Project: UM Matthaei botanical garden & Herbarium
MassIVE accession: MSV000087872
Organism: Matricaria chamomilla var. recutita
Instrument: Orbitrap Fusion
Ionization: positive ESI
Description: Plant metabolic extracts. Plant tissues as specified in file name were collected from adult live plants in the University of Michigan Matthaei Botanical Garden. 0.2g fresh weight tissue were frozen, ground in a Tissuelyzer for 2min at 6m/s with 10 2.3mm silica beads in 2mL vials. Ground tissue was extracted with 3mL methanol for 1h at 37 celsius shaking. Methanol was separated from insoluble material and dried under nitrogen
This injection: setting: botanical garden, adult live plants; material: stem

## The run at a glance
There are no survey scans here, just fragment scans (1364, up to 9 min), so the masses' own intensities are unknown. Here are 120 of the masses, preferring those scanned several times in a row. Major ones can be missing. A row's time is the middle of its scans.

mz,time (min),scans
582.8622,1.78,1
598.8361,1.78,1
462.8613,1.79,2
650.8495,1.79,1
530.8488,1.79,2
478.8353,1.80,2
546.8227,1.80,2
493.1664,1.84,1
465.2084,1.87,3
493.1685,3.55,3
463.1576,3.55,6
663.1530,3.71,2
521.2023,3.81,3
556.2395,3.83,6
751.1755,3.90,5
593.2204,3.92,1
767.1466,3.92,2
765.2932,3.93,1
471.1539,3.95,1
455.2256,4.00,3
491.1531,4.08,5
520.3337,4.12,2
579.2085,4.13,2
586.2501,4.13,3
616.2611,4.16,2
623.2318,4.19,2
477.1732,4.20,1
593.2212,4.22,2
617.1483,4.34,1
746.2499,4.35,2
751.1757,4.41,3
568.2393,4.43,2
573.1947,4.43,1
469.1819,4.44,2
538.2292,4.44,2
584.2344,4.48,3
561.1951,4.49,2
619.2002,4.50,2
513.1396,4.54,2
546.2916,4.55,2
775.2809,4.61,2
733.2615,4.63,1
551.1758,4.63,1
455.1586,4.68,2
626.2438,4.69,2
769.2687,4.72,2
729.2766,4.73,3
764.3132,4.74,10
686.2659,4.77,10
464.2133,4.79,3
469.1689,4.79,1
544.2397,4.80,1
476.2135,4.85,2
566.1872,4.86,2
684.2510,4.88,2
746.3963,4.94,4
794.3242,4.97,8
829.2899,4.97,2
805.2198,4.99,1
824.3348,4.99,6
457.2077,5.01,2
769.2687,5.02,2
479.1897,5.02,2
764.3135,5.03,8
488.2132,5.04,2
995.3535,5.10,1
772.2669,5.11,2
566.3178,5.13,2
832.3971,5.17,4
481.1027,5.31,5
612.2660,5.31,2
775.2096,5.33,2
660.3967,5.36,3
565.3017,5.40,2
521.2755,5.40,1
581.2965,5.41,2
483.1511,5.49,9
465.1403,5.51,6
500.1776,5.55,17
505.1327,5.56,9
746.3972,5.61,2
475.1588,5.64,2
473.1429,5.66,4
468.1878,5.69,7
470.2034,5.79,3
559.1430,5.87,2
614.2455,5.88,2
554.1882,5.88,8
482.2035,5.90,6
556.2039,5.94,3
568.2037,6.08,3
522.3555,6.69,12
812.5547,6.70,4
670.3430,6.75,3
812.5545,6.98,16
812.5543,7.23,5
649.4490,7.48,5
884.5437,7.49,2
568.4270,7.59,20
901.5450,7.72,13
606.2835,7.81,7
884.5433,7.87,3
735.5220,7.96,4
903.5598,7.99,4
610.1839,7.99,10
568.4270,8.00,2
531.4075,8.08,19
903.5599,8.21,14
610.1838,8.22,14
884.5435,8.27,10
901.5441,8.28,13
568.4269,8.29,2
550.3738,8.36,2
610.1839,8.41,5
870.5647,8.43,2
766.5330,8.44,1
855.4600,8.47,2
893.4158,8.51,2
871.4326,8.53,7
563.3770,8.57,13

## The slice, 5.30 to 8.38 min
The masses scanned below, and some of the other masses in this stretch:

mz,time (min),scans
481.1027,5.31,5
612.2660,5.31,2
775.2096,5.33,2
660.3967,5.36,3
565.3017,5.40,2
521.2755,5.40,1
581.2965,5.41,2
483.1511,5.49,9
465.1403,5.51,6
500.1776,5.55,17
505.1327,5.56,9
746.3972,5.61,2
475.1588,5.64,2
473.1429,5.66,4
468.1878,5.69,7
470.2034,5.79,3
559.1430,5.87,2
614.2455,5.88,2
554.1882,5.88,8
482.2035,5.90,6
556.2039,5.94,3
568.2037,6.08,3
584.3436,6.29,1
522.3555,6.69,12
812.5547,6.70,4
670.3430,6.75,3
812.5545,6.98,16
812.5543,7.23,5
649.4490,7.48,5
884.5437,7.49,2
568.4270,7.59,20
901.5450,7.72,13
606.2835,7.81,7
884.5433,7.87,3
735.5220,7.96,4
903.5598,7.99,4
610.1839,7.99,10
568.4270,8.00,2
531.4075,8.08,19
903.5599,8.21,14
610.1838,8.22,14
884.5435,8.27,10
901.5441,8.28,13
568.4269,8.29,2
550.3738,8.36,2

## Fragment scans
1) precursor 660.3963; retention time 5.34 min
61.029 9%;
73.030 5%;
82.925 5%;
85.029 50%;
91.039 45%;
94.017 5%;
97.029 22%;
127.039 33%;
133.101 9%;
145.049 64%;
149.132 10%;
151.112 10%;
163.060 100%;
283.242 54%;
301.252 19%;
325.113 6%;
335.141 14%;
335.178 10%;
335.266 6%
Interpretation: Ion C33H58NO12+, likely [M+NH4]+ of C33H54O12; structure open. Likely class: Steroids and steroid derivatives.
Fragment ions:
61.029: C2H5O2+
85.029: C4H5O2+
91.039: C3H7O3+
97.029: C5H5O2+
127.039: C6H7O3+
133.101: C10H13+
145.049: C6H9O4+
149.132: C11H17+
151.112: C10H15O+
163.060: C6H11O5+
283.242: C21H31+
301.252: C21H33O+
325.113: C12H21O10+
335.178: C26H23+

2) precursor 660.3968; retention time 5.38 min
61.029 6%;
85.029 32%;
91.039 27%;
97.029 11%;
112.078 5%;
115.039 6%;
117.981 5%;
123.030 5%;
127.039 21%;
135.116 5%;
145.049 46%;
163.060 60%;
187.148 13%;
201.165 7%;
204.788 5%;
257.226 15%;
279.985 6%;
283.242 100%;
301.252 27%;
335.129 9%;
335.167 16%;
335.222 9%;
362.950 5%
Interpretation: Ion C33H58NO12+, likely [M+NH4]+ of C33H54O12; structure open. Likely class: Steroids and steroid derivatives.
Fragment ions:
61.029: C2H5O2+
85.029: C4H5O2+
91.039: C3H7O3+
97.029: C5H5O2+
115.039: C5H7O3+
123.030: C3H7O5+
127.039: C6H7O3+
135.116: C10H15+
145.049: C6H9O4+
163.060: C6H11O5+
187.148: C14H19+
201.165: C15H21+
257.226: C19H29+
283.242: C21H31+
301.252: C21H33O+
335.129: C21H19O4+
335.167: C25H21N+•
335.222: C20H31O4+

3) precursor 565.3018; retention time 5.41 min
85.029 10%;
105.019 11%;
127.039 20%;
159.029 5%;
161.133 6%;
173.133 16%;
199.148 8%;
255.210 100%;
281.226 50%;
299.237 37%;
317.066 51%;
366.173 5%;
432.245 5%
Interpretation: Ion formula C30H45O10+; adduct and structure open. Likely class: Steroids and steroid derivatives.
Fragment ions:
85.029: C4H5O2+
105.019: C3H5O4+
127.039: C6H7O3+
159.029: C6H7O5+
161.133: C12H17+
173.133: C13H17+
199.148: C15H19+
255.210: C19H27+
281.226: C21H29+
299.237: C21H31O+

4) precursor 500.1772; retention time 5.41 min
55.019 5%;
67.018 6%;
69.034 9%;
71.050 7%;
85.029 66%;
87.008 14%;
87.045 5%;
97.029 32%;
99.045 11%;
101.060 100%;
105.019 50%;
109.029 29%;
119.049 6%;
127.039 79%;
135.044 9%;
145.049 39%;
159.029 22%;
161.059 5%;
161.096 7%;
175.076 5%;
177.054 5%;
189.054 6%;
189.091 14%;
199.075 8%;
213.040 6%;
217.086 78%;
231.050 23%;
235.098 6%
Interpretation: Ion C22H30NO12+, likely [M+NH4]+ of C22H26O12; structure open.
Fragment ions:
67.018: C4H3O+
69.034: C4H5O+
71.050: C4H7O+
85.029: C4H5O2+
87.008: C3H3O3+
87.045: C4H7O2+
97.029: C5H5O2+
99.045: C5H7O2+
101.060: C5H9O2+
105.019: C3H5O4+
109.029: C6H5O2+
119.049: C8H7O+
127.039: C6H7O3+
135.044: C8H7O2+
145.049: C6H9O4+
159.029: C6H7O5+
161.096: C11H13O+
175.076: C11H11O2+
177.054: C10H9O3+
189.054: C11H9O3+
189.091: C12H13O2+
199.075: C13H11O2+
213.040: C9H9O6+
217.086: C13H13O3+
231.050: C9H11O7+
235.098: C13H15O4+

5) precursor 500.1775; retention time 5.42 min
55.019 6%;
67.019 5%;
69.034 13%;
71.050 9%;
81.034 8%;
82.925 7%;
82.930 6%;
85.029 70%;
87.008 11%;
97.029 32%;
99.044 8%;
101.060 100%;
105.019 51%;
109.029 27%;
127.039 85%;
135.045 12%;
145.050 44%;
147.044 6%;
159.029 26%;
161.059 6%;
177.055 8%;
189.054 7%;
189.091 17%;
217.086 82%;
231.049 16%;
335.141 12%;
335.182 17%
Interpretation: Ion C22H30NO12+, likely [M+NH4]+ of C22H26O12; structure open.
Fragment ions:
55.019: C3H3O+
67.019: C4H3O+
69.034: C4H5O+
71.050: C4H7O+
81.034: C5H5O+
85.029: C4H5O2+
87.008: C3H3O3+
97.029: C5H5O2+
99.044: C5H7O2+
101.060: C5H9O2+
105.019: C3H5O4+
109.029: C6H5O2+
127.039: C6H7O3+
135.045: C8H7O2+
145.050: C6H9O4+
147.044: C9H7O2+
159.029: C6H7O5+
161.059: C10H9O2+
177.055: C10H9O3+
189.054: C11H9O3+
189.091: C12H13O2+
217.086: C13H13O3+
231.049: C9H11O7+

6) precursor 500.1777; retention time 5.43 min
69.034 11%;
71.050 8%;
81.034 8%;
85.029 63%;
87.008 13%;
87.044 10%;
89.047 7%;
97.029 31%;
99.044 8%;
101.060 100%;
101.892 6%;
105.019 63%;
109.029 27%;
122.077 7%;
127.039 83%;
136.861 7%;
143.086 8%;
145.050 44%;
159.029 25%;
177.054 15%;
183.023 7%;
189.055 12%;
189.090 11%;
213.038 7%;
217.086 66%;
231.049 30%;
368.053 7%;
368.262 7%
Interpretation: Ion C22H30NO12+, likely [M+NH4]+ of C22H26O12; structure open.
Fragment ions:
69.034: C4H5O+
71.050: C4H7O+
81.034: C5H5O+
85.029: C4H5O2+
87.008: C3H3O3+
87.044: C4H7O2+
97.029: C5H5O2+
99.044: C5H7O2+
101.060: C5H9O2+
105.019: C3H5O4+
109.029: C6H5O2+
127.039: C6H7O3+
143.086: C11H11+
145.050: C6H9O4+
159.029: C6H7O5+
177.054: C10H9O3+
189.055: C11H9O3+
189.090: C12H13O2+
217.086: C13H13O3+
231.049: C9H11O7+

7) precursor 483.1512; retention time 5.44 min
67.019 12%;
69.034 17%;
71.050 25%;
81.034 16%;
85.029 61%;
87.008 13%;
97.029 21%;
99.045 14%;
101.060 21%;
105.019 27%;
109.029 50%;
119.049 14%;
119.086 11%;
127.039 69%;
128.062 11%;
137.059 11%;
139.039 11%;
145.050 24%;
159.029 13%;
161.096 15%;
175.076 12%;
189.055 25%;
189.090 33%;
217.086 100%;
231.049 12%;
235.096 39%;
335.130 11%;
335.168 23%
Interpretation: Elutes with scan 4, and together they fit one molecule, C22H26O12, as [M+NH4]+ there and [M+H]+ here. The ion is then C22H27O12+.
Fragment ions:
67.019: C4H3O+
69.034: C4H5O+
71.050: C4H7O+
81.034: C5H5O+
85.029: C4H5O2+
87.008: C3H3O3+
97.029: C5H5O2+
99.045: C5H7O2+
101.060: C5H9O2+
105.019: C3H5O4+
109.029: C6H5O2+
119.049: C8H7O+
119.086: C9H11+
127.039: C6H7O3+
128.062: C10H8+•
137.059: C8H9O2+
139.039: C7H7O3+
145.050: C6H9O4+
159.029: C6H7O5+
161.096: C11H13O+
175.076: C11H11O2+
189.055: C11H9O3+
189.090: C12H13O2+
217.086: C13H13O3+
231.049: C9H11O7+
235.096: C13H15O4+

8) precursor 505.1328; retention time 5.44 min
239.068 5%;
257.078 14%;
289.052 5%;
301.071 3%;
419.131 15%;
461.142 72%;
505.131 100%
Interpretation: Comes out with scan 4, and together they fit one molecule, C22H26O12, as [M+NH4]+ there and [M+Na]+ here. So this ion is probably C22H26NaO12+.
Fragment ions:
239.068: C13H12NaO3+
257.078: C13H14NaO4+
289.052: C9H14NaO9+
301.071: C16H13O6+
419.131: C19H24NaO9+ (loss of C3H2O3)
461.142: C21H26NaO10+ (loss of CO2)
505.131: precursor

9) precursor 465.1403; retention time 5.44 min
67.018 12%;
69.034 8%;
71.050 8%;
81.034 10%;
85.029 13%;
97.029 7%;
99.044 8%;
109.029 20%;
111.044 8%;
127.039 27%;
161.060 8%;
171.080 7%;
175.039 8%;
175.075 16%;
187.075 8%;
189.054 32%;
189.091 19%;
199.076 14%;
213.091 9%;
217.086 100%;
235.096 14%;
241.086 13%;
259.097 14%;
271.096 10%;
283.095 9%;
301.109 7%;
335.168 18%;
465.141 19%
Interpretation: Appears at about the same time as scan 4, and the two masses fit one molecule, C22H26O12, as [M+NH4]+ there and [M+H-H2O]+ here. So this ion is probably C22H25O11+.
Fragment ions:
67.018: C4H3O+
69.034: C4H5O+
71.050: C4H7O+
81.034: C5H5O+
85.029: C4H5O2+
97.029: C5H5O2+
99.044: C5H7O2+
109.029: C6H5O2+
111.044: C6H7O2+
127.039: C6H7O3+
161.060: C10H9O2+
171.080: C12H11O+
175.039: C10H7O3+
175.075: C11H11O2+
187.075: C12H11O2+
189.054: C11H9O3+
189.091: C12H13O2+
199.076: C13H11O2+
213.091: C14H13O2+
217.086: C13H13O3+
235.096: C13H15O4+
241.086: C15H13O3+
259.097: C15H15O4+
271.096: C16H15O4+
301.109: C17H17O5+
465.141: precursor

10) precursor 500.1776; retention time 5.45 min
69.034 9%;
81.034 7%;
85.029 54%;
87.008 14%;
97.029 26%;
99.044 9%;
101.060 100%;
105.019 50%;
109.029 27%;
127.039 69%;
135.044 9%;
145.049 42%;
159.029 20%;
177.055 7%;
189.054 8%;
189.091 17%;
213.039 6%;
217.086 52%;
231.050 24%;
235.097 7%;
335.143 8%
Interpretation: Ion C22H30NO12+, likely [M+NH4]+ of C22H26O12; structure open.
Fragment ions:
69.034: C4H5O+
81.034: C5H5O+
85.029: C4H5O2+
87.008: C3H3O3+
97.029: C5H5O2+
99.044: C5H7O2+
101.060: C5H9O2+
105.019: C3H5O4+
109.029: C6H5O2+
127.039: C6H7O3+
135.044: C8H7O2+
145.049: C6H9O4+
159.029: C6H7O5+
177.055: C10H9O3+
189.054: C11H9O3+
189.091: C12H13O2+
213.039: C9H9O6+
217.086: C13H13O3+
231.050: C9H11O7+
235.097: C13H15O4+

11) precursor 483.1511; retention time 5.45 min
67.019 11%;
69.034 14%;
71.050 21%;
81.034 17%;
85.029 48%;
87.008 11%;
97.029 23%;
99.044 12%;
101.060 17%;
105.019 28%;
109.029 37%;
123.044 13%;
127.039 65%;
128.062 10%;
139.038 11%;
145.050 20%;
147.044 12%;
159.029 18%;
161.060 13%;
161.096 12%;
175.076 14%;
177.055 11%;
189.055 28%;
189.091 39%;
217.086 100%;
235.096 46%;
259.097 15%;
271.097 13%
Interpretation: Appears at about the same time as scan 4, and the two masses fit one molecule, C22H26O12, as [M+NH4]+ there and [M+H]+ here. The ion is then C22H27O12+.
Fragment ions:
67.019: C4H3O+
69.034: C4H5O+
71.050: C4H7O+
81.034: C5H5O+
85.029: C4H5O2+
87.008: C3H3O3+
97.029: C5H5O2+
99.044: C5H7O2+
101.060: C5H9O2+
105.019: C3H5O4+
109.029: C6H5O2+
123.044: C7H7O2+
127.039: C6H7O3+
139.038: C7H7O3+
145.050: C6H9O4+
147.044: C9H7O2+
159.029: C6H7O5+
161.060: C10H9O2+
161.096: C11H13O+
175.076: C11H11O2+
177.055: C10H9O3+
189.055: C11H9O3+
189.091: C12H13O2+
217.086: C13H13O3+
235.096: C13H15O4+
259.097: C15H15O4+
271.097: C16H15O4+

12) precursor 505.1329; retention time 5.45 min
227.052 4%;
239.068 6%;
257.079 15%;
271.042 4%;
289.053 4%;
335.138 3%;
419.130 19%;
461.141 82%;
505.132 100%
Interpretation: Elutes with scan 4, and the two masses fit one molecule, C22H26O12, as [M+NH4]+ there and [M+Na]+ here. So this ion is probably C22H26NaO12+.
Fragment ions:
227.052: C8H12NaO6+
239.068: C13H12NaO3+
257.079: C13H14NaO4+
271.042: C9H12NaO8+
289.053: C9H14NaO9+
419.130: C19H24NaO9+ (loss of C3H2O3)
461.141: C21H26NaO10+ (loss of CO2)
505.132: precursor

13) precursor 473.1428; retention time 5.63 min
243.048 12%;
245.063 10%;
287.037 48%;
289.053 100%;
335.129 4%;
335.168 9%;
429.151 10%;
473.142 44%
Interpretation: Ion C22H26NaO10+, likely [M+Na]+ of C22H26O10; structure open. Likely class: Fatty Acyls.
Fragment ions:
243.048: C8H12NaO7+
245.063: C8H14NaO7+
287.037: C9H12NaO9+
289.053: C9H14NaO9+
335.129: C21H19O4+
429.151: C21H26NaO8+ (loss of CO2)
473.142: precursor

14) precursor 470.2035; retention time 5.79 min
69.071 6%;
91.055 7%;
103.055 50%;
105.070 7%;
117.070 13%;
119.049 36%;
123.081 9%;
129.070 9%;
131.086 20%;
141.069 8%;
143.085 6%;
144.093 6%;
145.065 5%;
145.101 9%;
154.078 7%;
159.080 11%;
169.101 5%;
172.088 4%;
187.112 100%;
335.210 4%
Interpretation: Ion formula probably C22H32NO10+.
Fragment ions:
69.071: C5H9+
91.055: C7H7+
103.055: C8H7+
105.070: C8H9+
117.070: C9H9+
119.049: C8H7O+
123.081: C8H11O+
129.070: C10H9+
131.086: C10H11+
141.069: C11H9+
143.085: C11H11+
145.065: C10H9O+
145.101: C11H13+
159.080: C11H11O+
169.101: C13H13+
187.112: C13H15O+

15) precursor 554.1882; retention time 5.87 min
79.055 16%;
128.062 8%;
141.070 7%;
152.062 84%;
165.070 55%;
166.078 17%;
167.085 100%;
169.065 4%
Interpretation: Ion C25H32NO13+, likely [M+NH4]+ of C25H28O13; structure open. This ion alone may not settle the call.
Fragment ions:
79.055: C6H7+
141.070: C11H9+
152.062: C12H8+•
165.070: C13H9+
166.078: C13H10+•
167.085: C13H11+
169.065: C12H9O+

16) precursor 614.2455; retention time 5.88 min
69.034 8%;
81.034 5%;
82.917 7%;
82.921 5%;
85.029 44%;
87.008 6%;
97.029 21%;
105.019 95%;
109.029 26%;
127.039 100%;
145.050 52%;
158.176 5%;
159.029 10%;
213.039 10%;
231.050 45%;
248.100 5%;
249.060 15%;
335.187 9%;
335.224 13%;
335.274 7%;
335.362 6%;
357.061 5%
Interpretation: Ion C28H40NO14+, likely [M+NH4]+ of C28H36O14; structure open.
Fragment ions:
69.034: C4H5O+
81.034: C5H5O+
85.029: C4H5O2+
87.008: C3H3O3+
97.029: C5H5O2+
105.019: C3H5O4+
109.029: C6H5O2+
127.039: C6H7O3+
145.050: C6H9O4+
159.029: C6H7O5+
213.039: C9H9O6+
231.050: C9H11O7+
249.060: C9H13O8+
335.187: C19H27O5+
335.224: C20H31O4+

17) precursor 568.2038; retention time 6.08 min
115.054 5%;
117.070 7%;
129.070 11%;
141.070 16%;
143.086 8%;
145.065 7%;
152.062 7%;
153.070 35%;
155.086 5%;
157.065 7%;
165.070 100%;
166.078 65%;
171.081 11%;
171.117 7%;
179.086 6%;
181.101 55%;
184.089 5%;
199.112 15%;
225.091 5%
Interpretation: Ion C26H34NO13+, likely [M+NH4]+ of C26H30O13; structure open.
Fragment ions:
115.054: C9H7+
117.070: C9H9+
129.070: C10H9+
141.070: C11H9+
143.086: C11H11+
145.065: C10H9O+
153.070: C12H9+
155.086: C12H11+
157.065: C11H9O+
165.070: C13H9+
166.078: C13H10+•
171.081: C12H11O+
171.117: C13H15+
179.086: C14H11+
181.101: C14H13+
199.112: C14H15O+
225.091: C15H13O2+

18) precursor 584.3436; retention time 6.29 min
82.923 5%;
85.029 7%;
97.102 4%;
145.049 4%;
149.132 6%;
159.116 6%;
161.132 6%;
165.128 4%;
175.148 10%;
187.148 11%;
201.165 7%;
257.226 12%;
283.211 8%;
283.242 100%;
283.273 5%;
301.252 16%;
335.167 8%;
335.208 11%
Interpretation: Small ions: 161.132 C12H17+, 159.116 C12H15+, 149.132 C11H17+, 85.029 C4H5O2+.

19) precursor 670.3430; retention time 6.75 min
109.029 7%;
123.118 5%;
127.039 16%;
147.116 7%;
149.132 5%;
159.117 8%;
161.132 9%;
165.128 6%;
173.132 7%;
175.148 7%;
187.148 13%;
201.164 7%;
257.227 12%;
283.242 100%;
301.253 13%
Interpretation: Formula candidates: C33H52NO13+ 0.58. The first would be C33H48O13 as [M+NH4]+. Under C33H52NO13+: assigned product ions: 301.253 C21H33O+, 283.242 C21H31+, 257.227 C19H29+, 201.164 C15H21+, 187.148 C14H19+, 175.148 C13H19+, 173.132 C13H17+, 165.128 C11H17O+, 161.132 C12H17+, 159.117 C12H15+, 149.132 C11H17+, 147.116 C11H15+, 127.039 C6H7O3+, 123.118 C9H15+, 109.029 C6H5O2+.

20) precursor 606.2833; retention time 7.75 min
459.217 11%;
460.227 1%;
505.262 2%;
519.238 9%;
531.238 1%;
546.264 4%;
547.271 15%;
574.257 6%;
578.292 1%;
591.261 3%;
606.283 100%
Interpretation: Mass differences fit CH4O to 574.257, C2H4O2 to 546.264.

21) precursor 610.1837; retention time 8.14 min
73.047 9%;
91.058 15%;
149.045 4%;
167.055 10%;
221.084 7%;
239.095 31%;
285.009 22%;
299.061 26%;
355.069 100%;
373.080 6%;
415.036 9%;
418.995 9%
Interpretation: Likely siloxane background ion.

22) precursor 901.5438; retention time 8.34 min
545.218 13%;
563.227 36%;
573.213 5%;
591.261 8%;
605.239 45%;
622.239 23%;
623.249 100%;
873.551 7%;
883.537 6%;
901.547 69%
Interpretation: Ion formula probably C55H73N4O7+.
Fragment ions:
545.218: C33H29N4O4+
563.227: C33H31N4O5+
573.213: C34H29N4O5+
591.261: C35H35N4O5+
605.239: C35H33N4O6+
623.249: C35H35N4O7+
873.551: C54H73N4O6+ (loss of CO)
883.537: C55H71N4O6+ (loss of H2O)
901.547: precursor
Chance of each structure for C55H72N4O7 [M+H]+:
0.50 C=CC1=C(C)C2=NC1=CC1=NC(=C(CC)C1=CO)C=c1[nH]c3c(c1C)C(=O)C(O)(C(=O)OC)C=3C1=NC(=C2)C(C)C1CCC(=O)OCC=C(C)CCCC(C)CCCC(C)CCCC(C)C
0.50 something else

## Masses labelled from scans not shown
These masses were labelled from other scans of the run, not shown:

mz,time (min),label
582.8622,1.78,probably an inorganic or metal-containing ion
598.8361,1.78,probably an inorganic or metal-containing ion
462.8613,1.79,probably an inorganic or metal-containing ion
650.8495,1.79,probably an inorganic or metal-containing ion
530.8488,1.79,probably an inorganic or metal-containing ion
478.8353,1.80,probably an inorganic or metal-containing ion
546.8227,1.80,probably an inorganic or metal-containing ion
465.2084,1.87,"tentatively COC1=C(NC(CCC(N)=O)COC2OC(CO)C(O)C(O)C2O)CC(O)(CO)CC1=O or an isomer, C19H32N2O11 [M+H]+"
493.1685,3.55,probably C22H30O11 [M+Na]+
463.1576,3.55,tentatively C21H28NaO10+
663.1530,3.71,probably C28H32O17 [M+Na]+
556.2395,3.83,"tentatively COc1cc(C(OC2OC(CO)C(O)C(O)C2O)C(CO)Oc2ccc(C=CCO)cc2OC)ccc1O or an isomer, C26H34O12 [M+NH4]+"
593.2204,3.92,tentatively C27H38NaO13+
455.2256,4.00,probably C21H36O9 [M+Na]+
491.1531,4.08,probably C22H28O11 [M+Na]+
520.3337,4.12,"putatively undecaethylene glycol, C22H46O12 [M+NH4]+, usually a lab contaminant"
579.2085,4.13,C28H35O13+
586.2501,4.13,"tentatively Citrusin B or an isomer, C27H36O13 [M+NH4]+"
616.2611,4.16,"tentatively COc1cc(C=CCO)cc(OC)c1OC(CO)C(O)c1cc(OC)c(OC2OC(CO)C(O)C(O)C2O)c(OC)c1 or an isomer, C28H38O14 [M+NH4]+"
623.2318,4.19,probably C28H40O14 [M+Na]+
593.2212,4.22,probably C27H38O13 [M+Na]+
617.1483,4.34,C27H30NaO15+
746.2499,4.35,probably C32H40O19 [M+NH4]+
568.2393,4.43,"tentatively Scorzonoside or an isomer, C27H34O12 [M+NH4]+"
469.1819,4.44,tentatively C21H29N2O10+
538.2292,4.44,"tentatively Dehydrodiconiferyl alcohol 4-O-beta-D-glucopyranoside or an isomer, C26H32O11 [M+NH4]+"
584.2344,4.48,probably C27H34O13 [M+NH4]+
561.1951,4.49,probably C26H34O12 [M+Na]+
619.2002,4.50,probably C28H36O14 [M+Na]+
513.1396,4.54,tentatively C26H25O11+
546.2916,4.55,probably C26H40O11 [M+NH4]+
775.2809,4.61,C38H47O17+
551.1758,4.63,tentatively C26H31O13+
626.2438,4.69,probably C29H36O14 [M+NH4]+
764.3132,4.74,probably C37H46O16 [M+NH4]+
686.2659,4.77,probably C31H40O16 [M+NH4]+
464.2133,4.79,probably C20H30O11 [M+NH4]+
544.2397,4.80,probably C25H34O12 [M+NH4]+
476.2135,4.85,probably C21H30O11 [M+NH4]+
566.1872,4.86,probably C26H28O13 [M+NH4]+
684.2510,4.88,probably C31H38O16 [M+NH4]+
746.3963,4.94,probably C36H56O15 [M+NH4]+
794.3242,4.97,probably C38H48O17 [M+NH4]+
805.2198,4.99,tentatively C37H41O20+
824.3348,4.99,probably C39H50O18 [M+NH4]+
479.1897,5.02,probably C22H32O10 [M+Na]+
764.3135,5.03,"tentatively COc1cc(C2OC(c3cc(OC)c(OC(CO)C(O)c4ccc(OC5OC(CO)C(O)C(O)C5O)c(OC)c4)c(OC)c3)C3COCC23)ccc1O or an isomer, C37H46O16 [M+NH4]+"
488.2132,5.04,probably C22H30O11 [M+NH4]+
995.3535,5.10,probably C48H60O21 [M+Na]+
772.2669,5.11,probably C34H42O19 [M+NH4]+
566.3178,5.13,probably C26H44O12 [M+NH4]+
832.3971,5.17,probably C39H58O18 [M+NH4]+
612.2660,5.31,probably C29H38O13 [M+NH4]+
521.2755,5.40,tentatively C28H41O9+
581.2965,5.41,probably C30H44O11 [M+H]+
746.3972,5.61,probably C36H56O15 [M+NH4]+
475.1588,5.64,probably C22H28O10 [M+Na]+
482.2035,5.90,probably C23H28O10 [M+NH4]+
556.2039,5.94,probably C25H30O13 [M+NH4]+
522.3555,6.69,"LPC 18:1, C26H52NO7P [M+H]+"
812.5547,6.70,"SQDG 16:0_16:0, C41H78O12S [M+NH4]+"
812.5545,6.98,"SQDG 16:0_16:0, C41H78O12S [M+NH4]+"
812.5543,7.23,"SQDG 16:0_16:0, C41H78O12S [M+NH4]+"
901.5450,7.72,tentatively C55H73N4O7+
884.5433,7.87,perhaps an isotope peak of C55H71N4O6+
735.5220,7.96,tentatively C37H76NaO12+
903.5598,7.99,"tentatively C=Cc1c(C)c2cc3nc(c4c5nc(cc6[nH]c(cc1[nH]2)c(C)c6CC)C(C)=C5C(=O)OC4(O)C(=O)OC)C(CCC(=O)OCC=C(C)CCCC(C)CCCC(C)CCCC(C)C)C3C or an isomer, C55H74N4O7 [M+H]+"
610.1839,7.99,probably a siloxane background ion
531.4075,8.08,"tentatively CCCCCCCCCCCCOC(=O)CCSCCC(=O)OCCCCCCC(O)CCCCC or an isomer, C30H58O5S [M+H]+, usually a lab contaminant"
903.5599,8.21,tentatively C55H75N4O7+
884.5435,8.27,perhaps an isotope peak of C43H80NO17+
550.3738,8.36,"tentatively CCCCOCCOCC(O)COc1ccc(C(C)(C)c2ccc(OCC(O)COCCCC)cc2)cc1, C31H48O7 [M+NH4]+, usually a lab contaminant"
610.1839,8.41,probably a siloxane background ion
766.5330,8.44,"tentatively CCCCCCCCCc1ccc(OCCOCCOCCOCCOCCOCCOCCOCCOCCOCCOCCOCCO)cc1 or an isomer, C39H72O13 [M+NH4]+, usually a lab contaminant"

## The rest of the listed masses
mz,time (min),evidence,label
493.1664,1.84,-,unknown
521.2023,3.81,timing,probably [M+H-H2O]+ of the molecule that gives 556.2395 (C26H34O12)
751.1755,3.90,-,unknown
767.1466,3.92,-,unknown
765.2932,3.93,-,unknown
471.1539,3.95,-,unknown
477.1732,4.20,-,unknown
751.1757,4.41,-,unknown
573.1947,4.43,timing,probably [M+Na]+ of the molecule that gives 568.2393 (tentatively Scorzonoside or an isomer)
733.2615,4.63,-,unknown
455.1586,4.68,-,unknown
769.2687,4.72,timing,probably [M+Na]+ of the molecule that gives 764.3132 (C37H46O16)
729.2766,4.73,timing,probably [M+H-H2O]+ of the molecule that gives 764.3132 (C37H46O16)
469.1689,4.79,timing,probably [M+Na]+ of the molecule that gives 464.2133 (C20H30O11)
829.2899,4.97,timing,probably [M+Na]+ of the molecule that gives 824.3348 (C39H50O18)
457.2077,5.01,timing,probably [M+H]+ of the molecule that gives 479.1897 (C22H32O10)
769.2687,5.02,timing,probably [M+Na]+ of the molecule that gives 764.3135 (C37H46O16)
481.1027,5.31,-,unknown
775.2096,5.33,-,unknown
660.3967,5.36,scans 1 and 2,probably C33H54O12 [M+NH4]+
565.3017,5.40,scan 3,C30H45O10+
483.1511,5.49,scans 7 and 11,probably C22H26O12 [M+H]+
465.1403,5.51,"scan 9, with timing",probably [M+H-H2O]+ of the molecule that gives 483.1511 (C22H26O12)
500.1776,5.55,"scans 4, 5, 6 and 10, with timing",probably [M+NH4]+ of the molecule that gives 483.1511 (C22H26O12)
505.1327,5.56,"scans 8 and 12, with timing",probably [M+Na]+ of the molecule that gives 483.1511 (C22H26O12)
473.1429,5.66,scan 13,probably C22H26O10 [M+Na]+
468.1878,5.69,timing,probably [M+NH4]+ of the molecule that gives 473.1429 (C22H26O10)
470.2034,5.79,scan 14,tentatively C22H32NO10+
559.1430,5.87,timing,probably [M+Na]+ of the molecule that gives 554.1882 (C25H28O13)
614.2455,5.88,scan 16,probably C28H36O14 [M+NH4]+
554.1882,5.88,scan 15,probably C25H28O13 [M+NH4]+
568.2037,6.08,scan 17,probably C26H30O13 [M+NH4]+
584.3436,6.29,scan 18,unknown
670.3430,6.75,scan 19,unknown
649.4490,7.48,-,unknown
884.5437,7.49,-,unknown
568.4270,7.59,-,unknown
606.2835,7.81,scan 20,unknown
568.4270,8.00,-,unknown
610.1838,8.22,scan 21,probably a siloxane background ion
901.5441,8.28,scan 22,tentatively C55H73N4O7+
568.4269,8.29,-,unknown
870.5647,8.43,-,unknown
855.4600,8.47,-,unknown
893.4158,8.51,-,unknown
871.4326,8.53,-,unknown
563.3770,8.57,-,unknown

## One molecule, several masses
- At 3.83 min, 2 masses probably come from one molecule, tentatively COc1cc(C(OC2OC(CO)C(O)C(O)C2O)C(CO)Oc2ccc(C=CCO)cc2OC)ccc1O or an isomer (C26H34O12): 556.2395 [M+NH4]+ and 521.2023 [M+H-H2O]+.
- At 4.43 min, 2 masses probably come from one molecule, tentatively Scorzonoside or an isomer (C27H34O12): 568.2393 [M+NH4]+ and 573.1947 [M+Na]+.
- At 4.74 min, 3 masses probably come from one molecule, C37H46O16: 764.3132 [M+NH4]+, 769.2687 [M+Na]+ and 729.2766 [M+H-H2O]+.
- At 4.79 min, 2 masses probably come from one molecule, C20H30O11: 464.2133 [M+NH4]+ and 469.1689 [M+Na]+.
- At 4.99 min, 2 masses probably come from one molecule, C39H50O18: 824.3348 [M+NH4]+ and 829.2899 [M+Na]+.
- At 5.02 min, 2 masses probably come from one molecule, C22H32O10: 479.1897 [M+Na]+ and 457.2077 [M+H]+.
- At 5.03 min, 2 masses probably come from one molecule, tentatively COc1cc(C2OC(c3cc(OC)c(OC(CO)C(O)c4ccc(OC5OC(CO)C(O)C(O)C5O)c(OC)c4)c(OC)c3)C3COCC23)ccc1O or an isomer (C37H46O16): 764.3135 [M+NH4]+ and 769.2687 [M+Na]+.
- At 5.49 min, 4 masses probably come from one molecule, C22H26O12: 483.1511 [M+H]+, 505.1327 [M+Na]+, 500.1776 [M+NH4]+ and 465.1403 [M+H-H2O]+.
- At 5.66 min, 2 masses probably come from one molecule, C22H26O10: 473.1429 [M+Na]+ and 468.1878 [M+NH4]+.
- At 5.88 min, 2 masses probably come from one molecule, C25H28O13: 554.1882 [M+NH4]+ and 559.1430 [M+Na]+.